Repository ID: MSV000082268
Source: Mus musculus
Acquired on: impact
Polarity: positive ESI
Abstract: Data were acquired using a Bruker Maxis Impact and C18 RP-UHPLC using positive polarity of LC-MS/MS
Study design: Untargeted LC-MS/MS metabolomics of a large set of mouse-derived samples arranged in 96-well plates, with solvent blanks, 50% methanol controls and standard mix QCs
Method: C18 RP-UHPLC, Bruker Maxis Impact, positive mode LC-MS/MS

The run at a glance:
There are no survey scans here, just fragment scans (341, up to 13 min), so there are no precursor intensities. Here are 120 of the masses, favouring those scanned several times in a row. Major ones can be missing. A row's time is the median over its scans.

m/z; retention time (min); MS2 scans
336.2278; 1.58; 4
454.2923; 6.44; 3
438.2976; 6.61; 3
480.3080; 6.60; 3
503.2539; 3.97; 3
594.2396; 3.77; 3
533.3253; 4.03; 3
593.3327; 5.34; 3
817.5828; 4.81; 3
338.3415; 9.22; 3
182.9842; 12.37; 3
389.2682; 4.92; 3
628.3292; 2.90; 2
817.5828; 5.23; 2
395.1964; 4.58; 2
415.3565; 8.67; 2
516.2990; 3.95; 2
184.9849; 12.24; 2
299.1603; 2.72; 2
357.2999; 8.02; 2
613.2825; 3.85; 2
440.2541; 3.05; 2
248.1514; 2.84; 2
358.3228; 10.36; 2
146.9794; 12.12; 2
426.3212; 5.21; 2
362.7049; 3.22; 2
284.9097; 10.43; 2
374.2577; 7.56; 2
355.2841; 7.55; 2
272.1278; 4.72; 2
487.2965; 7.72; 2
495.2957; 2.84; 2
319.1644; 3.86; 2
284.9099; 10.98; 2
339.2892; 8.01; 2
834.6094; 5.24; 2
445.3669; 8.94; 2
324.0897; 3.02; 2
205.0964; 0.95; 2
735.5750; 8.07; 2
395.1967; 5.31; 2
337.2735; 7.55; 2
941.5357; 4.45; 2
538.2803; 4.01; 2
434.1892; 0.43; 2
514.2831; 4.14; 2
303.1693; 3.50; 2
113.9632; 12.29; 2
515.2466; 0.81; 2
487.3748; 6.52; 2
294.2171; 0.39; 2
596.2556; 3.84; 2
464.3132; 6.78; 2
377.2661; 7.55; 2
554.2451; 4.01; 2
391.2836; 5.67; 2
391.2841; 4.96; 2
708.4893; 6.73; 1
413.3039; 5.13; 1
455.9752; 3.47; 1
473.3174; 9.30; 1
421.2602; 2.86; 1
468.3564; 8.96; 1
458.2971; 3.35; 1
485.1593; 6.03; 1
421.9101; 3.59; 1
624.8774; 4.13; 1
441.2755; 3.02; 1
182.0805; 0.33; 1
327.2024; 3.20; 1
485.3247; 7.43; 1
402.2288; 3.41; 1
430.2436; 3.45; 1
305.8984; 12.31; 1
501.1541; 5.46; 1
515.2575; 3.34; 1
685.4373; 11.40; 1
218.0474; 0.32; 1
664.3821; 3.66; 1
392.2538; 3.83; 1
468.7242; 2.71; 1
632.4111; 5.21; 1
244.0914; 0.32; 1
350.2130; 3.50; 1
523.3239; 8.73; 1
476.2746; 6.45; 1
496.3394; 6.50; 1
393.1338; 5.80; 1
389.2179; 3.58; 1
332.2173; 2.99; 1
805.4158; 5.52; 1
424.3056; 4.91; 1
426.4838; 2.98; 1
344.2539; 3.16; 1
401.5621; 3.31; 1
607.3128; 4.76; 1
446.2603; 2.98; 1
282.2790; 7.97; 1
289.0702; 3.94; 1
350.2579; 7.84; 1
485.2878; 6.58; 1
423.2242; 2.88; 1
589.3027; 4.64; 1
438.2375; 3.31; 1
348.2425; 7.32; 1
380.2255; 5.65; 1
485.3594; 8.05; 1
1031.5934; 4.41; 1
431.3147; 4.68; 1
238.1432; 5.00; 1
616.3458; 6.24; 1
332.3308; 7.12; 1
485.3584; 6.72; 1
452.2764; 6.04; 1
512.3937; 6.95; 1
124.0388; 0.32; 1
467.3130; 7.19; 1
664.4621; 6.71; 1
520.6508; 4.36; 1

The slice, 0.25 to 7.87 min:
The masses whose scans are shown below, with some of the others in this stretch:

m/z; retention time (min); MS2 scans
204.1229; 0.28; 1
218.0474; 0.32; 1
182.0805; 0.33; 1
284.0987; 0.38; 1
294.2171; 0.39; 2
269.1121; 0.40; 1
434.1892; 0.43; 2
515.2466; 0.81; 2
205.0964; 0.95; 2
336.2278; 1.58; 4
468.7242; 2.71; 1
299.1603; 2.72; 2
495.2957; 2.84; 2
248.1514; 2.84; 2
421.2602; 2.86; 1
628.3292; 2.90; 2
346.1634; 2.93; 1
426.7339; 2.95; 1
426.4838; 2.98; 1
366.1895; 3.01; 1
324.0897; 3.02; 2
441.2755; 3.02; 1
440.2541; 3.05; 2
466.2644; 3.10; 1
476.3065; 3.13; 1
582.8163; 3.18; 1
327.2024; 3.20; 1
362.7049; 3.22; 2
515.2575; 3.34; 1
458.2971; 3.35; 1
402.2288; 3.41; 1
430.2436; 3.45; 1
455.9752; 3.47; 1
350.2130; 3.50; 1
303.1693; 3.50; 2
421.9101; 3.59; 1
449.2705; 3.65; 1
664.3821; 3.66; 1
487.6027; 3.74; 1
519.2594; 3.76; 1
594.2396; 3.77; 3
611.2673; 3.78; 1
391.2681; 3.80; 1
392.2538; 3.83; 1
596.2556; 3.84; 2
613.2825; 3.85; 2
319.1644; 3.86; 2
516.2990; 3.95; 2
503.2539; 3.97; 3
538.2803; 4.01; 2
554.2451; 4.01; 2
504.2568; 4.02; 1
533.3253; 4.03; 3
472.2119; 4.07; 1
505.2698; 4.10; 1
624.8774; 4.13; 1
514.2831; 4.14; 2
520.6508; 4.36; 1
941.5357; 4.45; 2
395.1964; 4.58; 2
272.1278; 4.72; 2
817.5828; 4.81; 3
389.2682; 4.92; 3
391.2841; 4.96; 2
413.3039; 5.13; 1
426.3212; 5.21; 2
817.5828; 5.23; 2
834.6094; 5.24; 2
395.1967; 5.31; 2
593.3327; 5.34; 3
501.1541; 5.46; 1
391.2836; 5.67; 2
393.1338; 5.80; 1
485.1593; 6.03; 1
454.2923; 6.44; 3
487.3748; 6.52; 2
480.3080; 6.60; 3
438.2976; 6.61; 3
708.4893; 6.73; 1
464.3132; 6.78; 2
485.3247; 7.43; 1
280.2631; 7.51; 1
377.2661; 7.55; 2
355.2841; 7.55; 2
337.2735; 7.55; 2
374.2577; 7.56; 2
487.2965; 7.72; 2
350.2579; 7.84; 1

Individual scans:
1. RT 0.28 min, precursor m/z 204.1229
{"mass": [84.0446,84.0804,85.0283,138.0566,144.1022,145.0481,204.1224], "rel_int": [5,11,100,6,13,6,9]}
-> Composition C9H18NO4+; not identified further. Confidence 1.00.
Peak formulas, by exact mass: m/z 84.0446 C4H6NO+ | m/z 84.0804 C5H10N+ | m/z 85.0283 C4H5O2+ | m/z 144.1022 C7H14NO2+ loss of C2H4O2 | m/z 145.0481 C6H9O4+ loss of C3H9N | m/z 204.1224 precursor

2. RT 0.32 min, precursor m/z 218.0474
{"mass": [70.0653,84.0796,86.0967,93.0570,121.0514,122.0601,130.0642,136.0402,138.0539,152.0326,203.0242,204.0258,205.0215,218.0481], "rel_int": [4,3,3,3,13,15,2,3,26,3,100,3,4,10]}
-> Ion C8H12NO4S+, likely [M+H]+ of C8H11NO4S; structure open. Confidence 0.98.
Candidates for C8H11NO4S [M+H]+, with the chance of each: 4-amino-5-methoxy-2-methylbenzenesulfonic acid, COc1cc(S(=O)(=O)O)c(C)cc1N: 28% | 4-methoxy-3-(methylamino)benzenesulfonic acid, CNc1cc(S(=O)(=O)O)ccc1OC: 8% | not listed: 64%
Peak formulas, by exact mass: m/z 121.0514 C7H7NO+• | m/z 122.0601 C7H8NO+ loss of CH4O3S | m/z 138.0539 C7H8NO2+ loss of CH4O2S | m/z 203.0242 C7H9NO4S+• | m/z 218.0481 precursor

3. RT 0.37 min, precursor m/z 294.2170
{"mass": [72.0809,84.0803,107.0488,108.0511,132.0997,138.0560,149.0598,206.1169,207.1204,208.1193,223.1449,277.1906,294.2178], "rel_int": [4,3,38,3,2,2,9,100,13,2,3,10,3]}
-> Tentative composition C16H28N3O2+. Confidence 0.64.
Candidates for C16H27N3O2 [M+H]+, with the chance of each: NCCCCNCCCNC(=O)CCc1ccc(O)cc1 (in silico): 15% | not listed: 85%
Peak formulas, by exact mass: m/z 107.0488 C7H7O+ | m/z 149.0598 C9H9O2+ | m/z 206.1169 C12H16NO2+ loss of C4H12N2 | m/z 277.1906 C16H25N2O2+ loss of NH3 | m/z 294.2178 precursor

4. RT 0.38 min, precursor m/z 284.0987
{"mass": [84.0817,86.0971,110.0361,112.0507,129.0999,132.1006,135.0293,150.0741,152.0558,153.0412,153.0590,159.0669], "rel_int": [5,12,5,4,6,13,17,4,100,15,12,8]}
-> Ion C10H14N5O5+, likely [M+H]+ of C10H13N5O5; structure open. Confidence 0.96.
Candidates for C10H13N5O5 [M+H]+, with the chance of each: Guanosine, Nc1nc2c(ncn2C2OC(CO)C(O)C2O)c(=O)[nH]1: 42% | not listed: 58%
Peak formulas, by exact mass: m/z 112.0507 C4H6N3O+ | m/z 135.0293 C5H3N4O+ | m/z 152.0558 C5H6N5O+ | m/z 153.0412 C7H7NO3+•

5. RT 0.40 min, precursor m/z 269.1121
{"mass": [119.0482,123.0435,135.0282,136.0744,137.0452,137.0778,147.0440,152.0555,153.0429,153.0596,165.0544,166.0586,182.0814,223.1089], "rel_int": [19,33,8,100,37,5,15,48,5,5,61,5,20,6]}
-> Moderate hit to Ser-Tyr, NC(CO)C(=O)NC(Cc1ccc(O)cc1)C(=O)O; C12H16N2O5 as [M+H]+. The formula is firmer than the structure. (Organic acids and derivatives / Carboxylic acids and derivatives).
Peak formulas, by exact mass: m/z 119.0482 C8H7O+ | m/z 123.0435 C7H7O2+ | m/z 136.0744 C8H10NO+ | m/z 147.0440 C9H7O2+ | m/z 165.0544 C9H9O3+

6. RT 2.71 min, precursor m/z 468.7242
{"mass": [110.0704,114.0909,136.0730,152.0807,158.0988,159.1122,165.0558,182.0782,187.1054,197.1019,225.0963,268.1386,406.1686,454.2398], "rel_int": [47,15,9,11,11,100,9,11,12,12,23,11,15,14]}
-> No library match. No confident formula. Small ions: 159.1122 C7H15N2O2+, 152.0807 C7H10N3O+, 114.0909 C6H12NO+, 110.0704 C5H8N3+. Often a marker: 110.0704 (histidine immonium); isomers are possible.

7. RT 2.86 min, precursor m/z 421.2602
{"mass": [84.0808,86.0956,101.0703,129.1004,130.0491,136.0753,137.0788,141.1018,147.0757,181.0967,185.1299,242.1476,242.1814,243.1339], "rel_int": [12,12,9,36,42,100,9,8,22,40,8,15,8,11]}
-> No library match. No confident formula. Small ions: 147.0757 C5H11N2O3+, 141.1018 C7H13N2O+, 136.0753 C8H10NO+, 130.0491 C5H8NO3+, 101.0703 C4H9N2O+, 86.0956 C5H12N+, 84.0808 C5H10N+. Often a marker: 136.0753 (tyrosine immonium); isomers are possible.

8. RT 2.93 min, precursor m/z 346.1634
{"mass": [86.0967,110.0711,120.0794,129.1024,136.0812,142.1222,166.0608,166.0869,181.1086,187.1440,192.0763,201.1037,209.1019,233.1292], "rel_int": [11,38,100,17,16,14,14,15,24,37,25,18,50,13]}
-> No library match. No confident formula. Small ions: 142.1222 C8H16NO+, 129.1024 C6H13N2O+, 120.0794 C8H10N+, 86.0967 C5H12N+. Often a marker: 120.0794 (phenylalanine immonium); isomers are possible.

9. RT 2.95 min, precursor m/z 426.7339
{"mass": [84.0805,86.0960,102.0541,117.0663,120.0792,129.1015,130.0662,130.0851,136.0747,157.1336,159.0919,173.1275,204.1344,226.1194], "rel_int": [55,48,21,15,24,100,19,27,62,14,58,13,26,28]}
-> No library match. No confident formula. Small ions: 157.1336 C8H17N2O+, 102.0541 C4H8NO2+, 86.0960 C5H12N+, 84.0805 C5H10N+. Often a marker: 86.0960 (leucine or isoleucine immonium), 84.0805 (lysine or pipecolate immonium); isomers are possible.

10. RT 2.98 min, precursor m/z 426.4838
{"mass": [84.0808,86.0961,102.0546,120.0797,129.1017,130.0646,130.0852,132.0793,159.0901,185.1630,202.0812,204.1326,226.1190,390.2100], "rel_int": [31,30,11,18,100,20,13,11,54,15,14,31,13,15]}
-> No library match. No confident formula. Small ions: 159.0901 C10H11N2+, 132.0793 C9H10N+, 130.0646 C9H8N+, 129.1017 C6H13N2O+, 120.0797 C8H10N+, 102.0546 C4H8NO2+, 86.0961 C5H12N+, 84.0808 C5H10N+. Often a marker: 159.0901 (tryptophan immonium), 130.0646 (indole methylene), 120.0797 (phenylalanine immonium); isomers are possible.

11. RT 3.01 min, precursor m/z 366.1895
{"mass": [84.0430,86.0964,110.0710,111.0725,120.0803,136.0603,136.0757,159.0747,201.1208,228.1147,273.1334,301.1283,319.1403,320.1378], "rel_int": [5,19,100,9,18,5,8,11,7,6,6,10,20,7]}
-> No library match. No confident formula. Small ions: 136.0757 C8H10NO+, 120.0803 C8H10N+, 86.0964 C5H12N+. Often a marker: 120.0803 (phenylalanine immonium), 86.0964 (leucine or isoleucine immonium); isomers are possible.

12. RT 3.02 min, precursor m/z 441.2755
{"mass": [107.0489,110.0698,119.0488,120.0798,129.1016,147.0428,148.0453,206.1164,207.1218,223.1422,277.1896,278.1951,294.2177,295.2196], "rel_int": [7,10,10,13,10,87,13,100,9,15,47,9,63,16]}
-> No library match. No confident formula. Small ions: 120.0798 C8H10N+, 107.0489 C7H7O+.

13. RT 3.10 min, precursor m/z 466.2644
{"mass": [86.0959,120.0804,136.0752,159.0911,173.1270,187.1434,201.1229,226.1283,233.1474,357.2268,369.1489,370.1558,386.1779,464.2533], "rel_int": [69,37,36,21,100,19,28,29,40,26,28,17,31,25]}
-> Tentative composition C20H37N5NaO6+. This ion alone may not settle the call. Confidence 0.60.
Peak formulas, by exact mass: m/z 86.0959 C5H12N+ | m/z 120.0804 C8H10N+ | m/z 136.0752 C8H10NO+ | m/z 159.0911 C10H11N2+ | m/z 173.1270 C8H17N2O2+ | m/z 187.1434 C9H19N2O2+

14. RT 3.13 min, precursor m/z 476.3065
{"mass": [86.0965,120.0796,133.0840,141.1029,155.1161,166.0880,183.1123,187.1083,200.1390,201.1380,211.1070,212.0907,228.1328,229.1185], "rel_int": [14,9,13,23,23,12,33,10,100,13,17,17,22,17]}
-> Tentative composition C20H46NO11+. This scan alone may not settle the call. Some main peaks are unassigned, so the spectrum may be mixed.

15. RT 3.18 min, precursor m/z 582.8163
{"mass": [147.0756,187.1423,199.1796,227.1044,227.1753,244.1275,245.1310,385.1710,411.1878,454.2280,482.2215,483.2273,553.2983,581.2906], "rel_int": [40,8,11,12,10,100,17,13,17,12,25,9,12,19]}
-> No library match. No confident formula. Small ions: 147.0756 C5H11N2O3+.

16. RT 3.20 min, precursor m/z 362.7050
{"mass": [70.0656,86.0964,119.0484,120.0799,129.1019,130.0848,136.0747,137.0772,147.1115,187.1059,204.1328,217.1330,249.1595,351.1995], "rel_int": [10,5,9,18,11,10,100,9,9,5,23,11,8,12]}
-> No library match. No confident formula. Small ions: 147.1115 C6H15N2O2+, 129.1019 C6H13N2O+, 120.0799 C8H10N+, 86.0964 C5H12N+, 70.0656 C4H8N+. Often a marker: 120.0799 (phenylalanine immonium); isomers are possible.

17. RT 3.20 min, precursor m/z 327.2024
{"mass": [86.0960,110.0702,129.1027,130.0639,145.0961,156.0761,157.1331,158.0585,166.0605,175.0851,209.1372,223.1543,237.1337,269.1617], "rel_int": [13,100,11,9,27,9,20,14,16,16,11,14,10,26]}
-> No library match. Ranked ion formulas (unconfirmed): C15H27N4O4+, score 0.38. Small ions: 157.1331 C8H17N2O+, 145.0961 C6H13N2O2+, 130.0639 C9H8N+, 110.0702 C5H8N3+, 86.0960 C5H12N+. Often a marker: 110.0702 (histidine immonium); isomers are possible.

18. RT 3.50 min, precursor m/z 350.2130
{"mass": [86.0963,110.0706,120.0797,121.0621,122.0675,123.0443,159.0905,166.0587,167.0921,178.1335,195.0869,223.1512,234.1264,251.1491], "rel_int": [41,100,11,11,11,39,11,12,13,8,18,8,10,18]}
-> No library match. No confident formula. Small ions: 123.0443 C7H7O2+, 120.0797 C8H10N+, 110.0706 C5H8N3+, 86.0963 C5H12N+. Often a marker: 110.0706 (histidine immonium), 86.0963 (leucine or isoleucine immonium); isomers are possible.

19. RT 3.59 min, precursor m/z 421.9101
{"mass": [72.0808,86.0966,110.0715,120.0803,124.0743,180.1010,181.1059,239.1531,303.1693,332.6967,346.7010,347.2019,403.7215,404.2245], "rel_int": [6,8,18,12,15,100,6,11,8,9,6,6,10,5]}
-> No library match. No confident formula. Small ions: 120.0803 C8H10N+, 86.0966 C5H12N+, 72.0808 C4H10N+.

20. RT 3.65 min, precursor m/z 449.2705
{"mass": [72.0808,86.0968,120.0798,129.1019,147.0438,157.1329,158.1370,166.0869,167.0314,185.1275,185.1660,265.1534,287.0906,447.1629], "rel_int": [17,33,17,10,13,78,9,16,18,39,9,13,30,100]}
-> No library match. No confident formula. Small ions: 157.1329 C8H17N2O+, 129.1019 C6H13N2O+, 120.0798 C8H10N+, 86.0968 C5H12N+, 72.0808 C4H10N+. Often a marker: 120.0798 (phenylalanine immonium), 86.0968 (leucine or isoleucine immonium); isomers are possible.

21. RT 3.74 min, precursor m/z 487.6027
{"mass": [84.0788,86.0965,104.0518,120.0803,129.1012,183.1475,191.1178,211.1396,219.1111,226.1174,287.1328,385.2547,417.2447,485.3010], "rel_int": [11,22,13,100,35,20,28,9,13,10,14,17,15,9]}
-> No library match. No confident formula. Small ions: 120.0803 C8H10N+, 86.0965 C5H12N+. Often a marker: 120.0803 (phenylalanine immonium), 86.0965 (leucine or isoleucine immonium); isomers are possible.

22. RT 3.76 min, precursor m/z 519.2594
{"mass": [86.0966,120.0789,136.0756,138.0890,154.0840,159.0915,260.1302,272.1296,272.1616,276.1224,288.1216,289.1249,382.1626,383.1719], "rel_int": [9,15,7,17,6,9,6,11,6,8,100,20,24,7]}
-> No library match. No confident formula. Small ions: 136.0756 C8H10NO+, 86.0966 C5H12N+.

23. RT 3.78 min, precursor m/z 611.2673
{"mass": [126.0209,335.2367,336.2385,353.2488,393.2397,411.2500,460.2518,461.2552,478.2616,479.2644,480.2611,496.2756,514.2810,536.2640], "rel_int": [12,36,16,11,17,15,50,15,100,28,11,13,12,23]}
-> Ion C26H47N2O10S2+, likely [M+NH4]+ of C26H43NO10S2; structure open. Confidence 0.79.
Peak formulas, by exact mass: m/z 126.0209 C2H8NO3S+ | m/z 335.2367 C24H31O+ | m/z 353.2488 C21H37O2S+ | m/z 393.2397 C18H37N2O5S+ | m/z 480.2611 C22H42NO8S+ | m/z 514.2810 C26H44NO7S+ loss of H3NO3S | m/z 536.2640 C25H44O10S+•

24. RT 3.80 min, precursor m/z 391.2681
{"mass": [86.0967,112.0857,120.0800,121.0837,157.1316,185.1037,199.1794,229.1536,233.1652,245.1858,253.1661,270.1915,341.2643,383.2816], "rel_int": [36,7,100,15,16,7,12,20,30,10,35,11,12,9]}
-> Tentative composition C21H35N4O3+. Confidence 0.66.
Candidates for C21H34N4O3 [M+H]+, with the chance of each: CC(C)CC(NC(=O)C(CC(C)C)NC(=O)C(N)Cc1ccccc1)C(N)=O: 8% | CC(C)CC(N)C(=O)NC(CC(C)C)C(=O)NC(Cc1ccccc1)C(N)=O: 5% | not listed: 87%
Peak formulas, by exact mass: m/z 86.0967 C5H12N+ | m/z 112.0857 C5H10N3+ | m/z 120.0800 C8H10N+ | m/z 199.1794 C11H23N2O+ | m/z 229.1536 C11H21N2O3+ | m/z 245.1858 C12H25N2O3+ | m/z 253.1661 C14H23NO3+•

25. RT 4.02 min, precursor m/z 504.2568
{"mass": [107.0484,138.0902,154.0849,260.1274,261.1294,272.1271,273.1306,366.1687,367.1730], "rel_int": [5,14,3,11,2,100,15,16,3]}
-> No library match. Ranked ion formulas (unconfirmed): C25H39NNaO8+, score 0.16.

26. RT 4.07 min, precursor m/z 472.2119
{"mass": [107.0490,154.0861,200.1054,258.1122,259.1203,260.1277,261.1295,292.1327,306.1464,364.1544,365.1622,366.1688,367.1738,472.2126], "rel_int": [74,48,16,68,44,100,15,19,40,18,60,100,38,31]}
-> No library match. No confident formula. Small ions: 154.0861 C8H12NO2+, 107.0490 C7H7O+.

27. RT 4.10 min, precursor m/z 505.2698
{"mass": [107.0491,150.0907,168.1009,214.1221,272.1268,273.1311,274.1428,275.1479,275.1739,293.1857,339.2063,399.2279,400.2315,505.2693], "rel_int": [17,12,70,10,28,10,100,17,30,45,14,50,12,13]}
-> Ion C30H37N2O5+, likely [M+H]+ of C30H36N2O5; structure open. Confidence 0.77.
Peak formulas, by exact mass: m/z 107.0491 C7H7O+ | m/z 150.0907 C9H12NO+ | m/z 168.1009 C9H14NO2+ | m/z 214.1221 C14H16NO+ | m/z 272.1268 C16H18NO3+ | m/z 274.1428 C16H20NO3+ | m/z 275.1739 C16H23N2O2+ | m/z 293.1857 C16H25N2O3+ | m/z 339.2063 C21H27N2O2+ | m/z 505.2693 precursor

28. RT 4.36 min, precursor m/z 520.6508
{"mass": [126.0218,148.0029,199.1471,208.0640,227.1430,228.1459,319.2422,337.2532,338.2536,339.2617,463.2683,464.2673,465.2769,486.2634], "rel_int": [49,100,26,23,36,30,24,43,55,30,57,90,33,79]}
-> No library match. No confident formula.

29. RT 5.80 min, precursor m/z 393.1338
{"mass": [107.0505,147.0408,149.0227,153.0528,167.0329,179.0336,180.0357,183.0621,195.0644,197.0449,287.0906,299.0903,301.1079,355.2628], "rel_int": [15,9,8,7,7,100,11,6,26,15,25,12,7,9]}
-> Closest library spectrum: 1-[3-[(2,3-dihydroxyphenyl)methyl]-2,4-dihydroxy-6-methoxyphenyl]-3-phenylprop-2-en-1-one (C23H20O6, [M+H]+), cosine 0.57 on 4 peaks; too weak to name it. No confident formula.

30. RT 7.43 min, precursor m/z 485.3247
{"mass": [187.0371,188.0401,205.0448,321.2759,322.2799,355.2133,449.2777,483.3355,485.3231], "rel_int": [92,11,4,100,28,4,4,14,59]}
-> Tentative composition C28H46NaO5+. Confidence 0.63.
Peak formulas, by exact mass: m/z 187.0371 C11H7O3+ | m/z 485.3231 precursor

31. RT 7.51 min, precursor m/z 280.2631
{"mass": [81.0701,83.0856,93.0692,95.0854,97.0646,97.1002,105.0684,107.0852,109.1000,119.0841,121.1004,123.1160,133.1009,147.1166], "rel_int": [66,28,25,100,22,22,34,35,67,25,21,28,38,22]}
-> A weak lead: FA 18:2 amide, C18H33NO, [M+H]+. Confidence 0.64.
Peak formulas, by exact mass: m/z 81.0701 C6H9+ | m/z 83.0856 C6H11+ | m/z 93.0692 C7H9+ | m/z 95.0854 C7H11+ | m/z 97.0646 C6H9O+ | m/z 97.1002 C7H13+ | m/z 107.0852 C8H11+ | m/z 109.1000 C8H13+ | m/z 119.0841 C9H11+ | m/z 121.1004 C9H13+ | m/z 123.1160 C9H15+ | m/z 133.1009 C10H13+ | m/z 147.1166 C11H15+

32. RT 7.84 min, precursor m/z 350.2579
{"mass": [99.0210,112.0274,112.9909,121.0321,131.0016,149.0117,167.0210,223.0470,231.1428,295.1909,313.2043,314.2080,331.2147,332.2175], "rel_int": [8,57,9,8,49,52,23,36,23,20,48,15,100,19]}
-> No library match. No confident formula.

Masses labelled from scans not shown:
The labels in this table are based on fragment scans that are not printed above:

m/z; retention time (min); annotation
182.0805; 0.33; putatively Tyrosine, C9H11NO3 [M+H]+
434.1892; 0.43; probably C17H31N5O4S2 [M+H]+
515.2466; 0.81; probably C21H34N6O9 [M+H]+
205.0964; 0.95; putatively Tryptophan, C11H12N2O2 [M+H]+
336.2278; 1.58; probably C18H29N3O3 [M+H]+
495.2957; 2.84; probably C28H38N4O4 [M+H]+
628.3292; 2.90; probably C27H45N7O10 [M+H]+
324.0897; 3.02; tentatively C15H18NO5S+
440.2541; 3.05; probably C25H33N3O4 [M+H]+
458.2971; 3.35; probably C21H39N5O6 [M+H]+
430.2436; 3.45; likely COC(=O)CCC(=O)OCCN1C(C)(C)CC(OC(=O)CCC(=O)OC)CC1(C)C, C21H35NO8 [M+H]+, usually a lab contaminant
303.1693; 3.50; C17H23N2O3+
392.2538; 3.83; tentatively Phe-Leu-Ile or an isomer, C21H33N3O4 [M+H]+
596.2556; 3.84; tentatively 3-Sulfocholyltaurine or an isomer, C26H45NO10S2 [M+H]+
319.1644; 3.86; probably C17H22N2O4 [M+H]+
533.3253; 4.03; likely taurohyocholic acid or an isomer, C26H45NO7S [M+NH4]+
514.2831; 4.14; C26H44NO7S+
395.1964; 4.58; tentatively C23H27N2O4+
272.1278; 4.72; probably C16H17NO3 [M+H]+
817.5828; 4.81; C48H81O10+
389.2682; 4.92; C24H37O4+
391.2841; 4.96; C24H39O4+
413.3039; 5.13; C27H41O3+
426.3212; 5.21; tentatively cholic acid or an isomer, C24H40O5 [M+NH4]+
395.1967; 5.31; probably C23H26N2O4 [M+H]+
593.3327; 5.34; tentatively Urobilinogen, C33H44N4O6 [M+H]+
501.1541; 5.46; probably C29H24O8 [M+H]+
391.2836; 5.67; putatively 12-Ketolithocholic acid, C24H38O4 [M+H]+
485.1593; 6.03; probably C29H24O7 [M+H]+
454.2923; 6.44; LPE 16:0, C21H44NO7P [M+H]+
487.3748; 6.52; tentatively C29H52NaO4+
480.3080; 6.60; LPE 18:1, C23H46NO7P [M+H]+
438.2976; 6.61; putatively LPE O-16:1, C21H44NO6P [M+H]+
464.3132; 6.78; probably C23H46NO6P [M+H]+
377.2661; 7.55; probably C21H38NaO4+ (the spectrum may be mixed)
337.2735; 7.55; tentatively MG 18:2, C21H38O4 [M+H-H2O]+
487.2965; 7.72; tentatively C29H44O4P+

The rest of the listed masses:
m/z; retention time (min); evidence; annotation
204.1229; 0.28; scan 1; C9H18NO4+
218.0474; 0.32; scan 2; probably C8H11NO4S [M+H]+
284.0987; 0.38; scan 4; probably C10H13N5O5 [M+H]+
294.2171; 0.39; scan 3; tentatively C16H28N3O2+
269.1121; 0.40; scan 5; tentatively Ser-Tyr or an isomer, C12H16N2O5 [M+H]+
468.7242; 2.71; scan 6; unknown
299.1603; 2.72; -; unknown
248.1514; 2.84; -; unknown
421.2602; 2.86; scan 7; unknown
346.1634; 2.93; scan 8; unknown
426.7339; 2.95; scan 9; unknown
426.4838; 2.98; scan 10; unknown
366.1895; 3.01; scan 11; unknown
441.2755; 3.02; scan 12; unknown
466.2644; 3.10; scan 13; tentatively C20H37N5NaO6+
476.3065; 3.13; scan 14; tentatively C20H46NO11+ (the spectrum may be mixed)
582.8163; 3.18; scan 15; unknown
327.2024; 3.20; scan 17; unknown
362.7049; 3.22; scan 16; unknown
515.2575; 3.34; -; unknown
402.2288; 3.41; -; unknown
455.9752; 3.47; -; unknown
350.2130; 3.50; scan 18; unknown
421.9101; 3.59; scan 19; unknown
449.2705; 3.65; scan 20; unknown
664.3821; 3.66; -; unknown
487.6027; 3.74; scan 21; unknown
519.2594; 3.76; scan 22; unknown
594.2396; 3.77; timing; probably [M+H]+ of the molecule that gives 611.2673 (C26H43NO10S2)
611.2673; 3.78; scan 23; probably C26H43NO10S2 [M+NH4]+
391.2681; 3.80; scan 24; tentatively C21H35N4O3+
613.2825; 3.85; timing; probably [M+NH4]+ of the molecule that gives 596.2556 (tentatively 3-Sulfocholyltaurine or an isomer)
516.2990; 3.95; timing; probably [M+H]+ of the molecule that gives 533.3253 (likely taurohyocholic acid or an isomer)
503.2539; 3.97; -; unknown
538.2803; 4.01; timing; probably [M+Na]+ of the molecule that gives 533.3253 (likely taurohyocholic acid or an isomer)
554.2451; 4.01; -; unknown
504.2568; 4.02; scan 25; unknown
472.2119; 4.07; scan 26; unknown
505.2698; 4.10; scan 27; probably C30H36N2O5 [M+H]+
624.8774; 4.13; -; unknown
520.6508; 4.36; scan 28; unknown
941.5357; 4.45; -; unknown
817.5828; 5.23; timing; probably [2M+H]+ of the molecule that gives 426.3212 (tentatively cholic acid or an isomer)
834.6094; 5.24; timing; probably [2M+NH4]+ of the molecule that gives 426.3212 (tentatively cholic acid or an isomer)
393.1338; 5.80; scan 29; unknown
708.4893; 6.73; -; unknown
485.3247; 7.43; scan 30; tentatively C28H46NaO5+
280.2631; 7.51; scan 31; tentatively FA 18:2 amide, C18H33NO [M+H]+
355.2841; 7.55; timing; probably [M+H]+ of the molecule that gives 337.2735 (tentatively MG 18:2)
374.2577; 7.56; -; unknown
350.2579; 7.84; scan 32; unknown

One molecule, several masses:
- At 3.78 min, 2 masses probably come from one molecule, C26H43NO10S2: 611.2673 [M+NH4]+ and 594.2396 [M+H]+.
- At 3.84 min, 2 masses probably come from one molecule, tentatively 3-Sulfocholyltaurine or an isomer (C26H45NO10S2): 596.2556 [M+H]+ and 613.2825 [M+NH4]+.
- At 4.03 min, 3 masses probably come from one molecule, likely taurohyocholic acid or an isomer (C26H45NO7S): 533.3253 [M+NH4]+, 516.2990 [M+H]+ and 538.2803 [M+Na]+.
- At 5.21 min, 3 masses probably come from one molecule, tentatively cholic acid or an isomer (C24H40O5): 426.3212 [M+NH4]+, 817.5828 [2M+H]+ and 834.6094 [2M+NH4]+.
- At 7.55 min, 2 masses probably come from one molecule, tentatively MG 18:2 (C21H38O4): 337.2735 [M+H-H2O]+ and 355.2841 [M+H]+.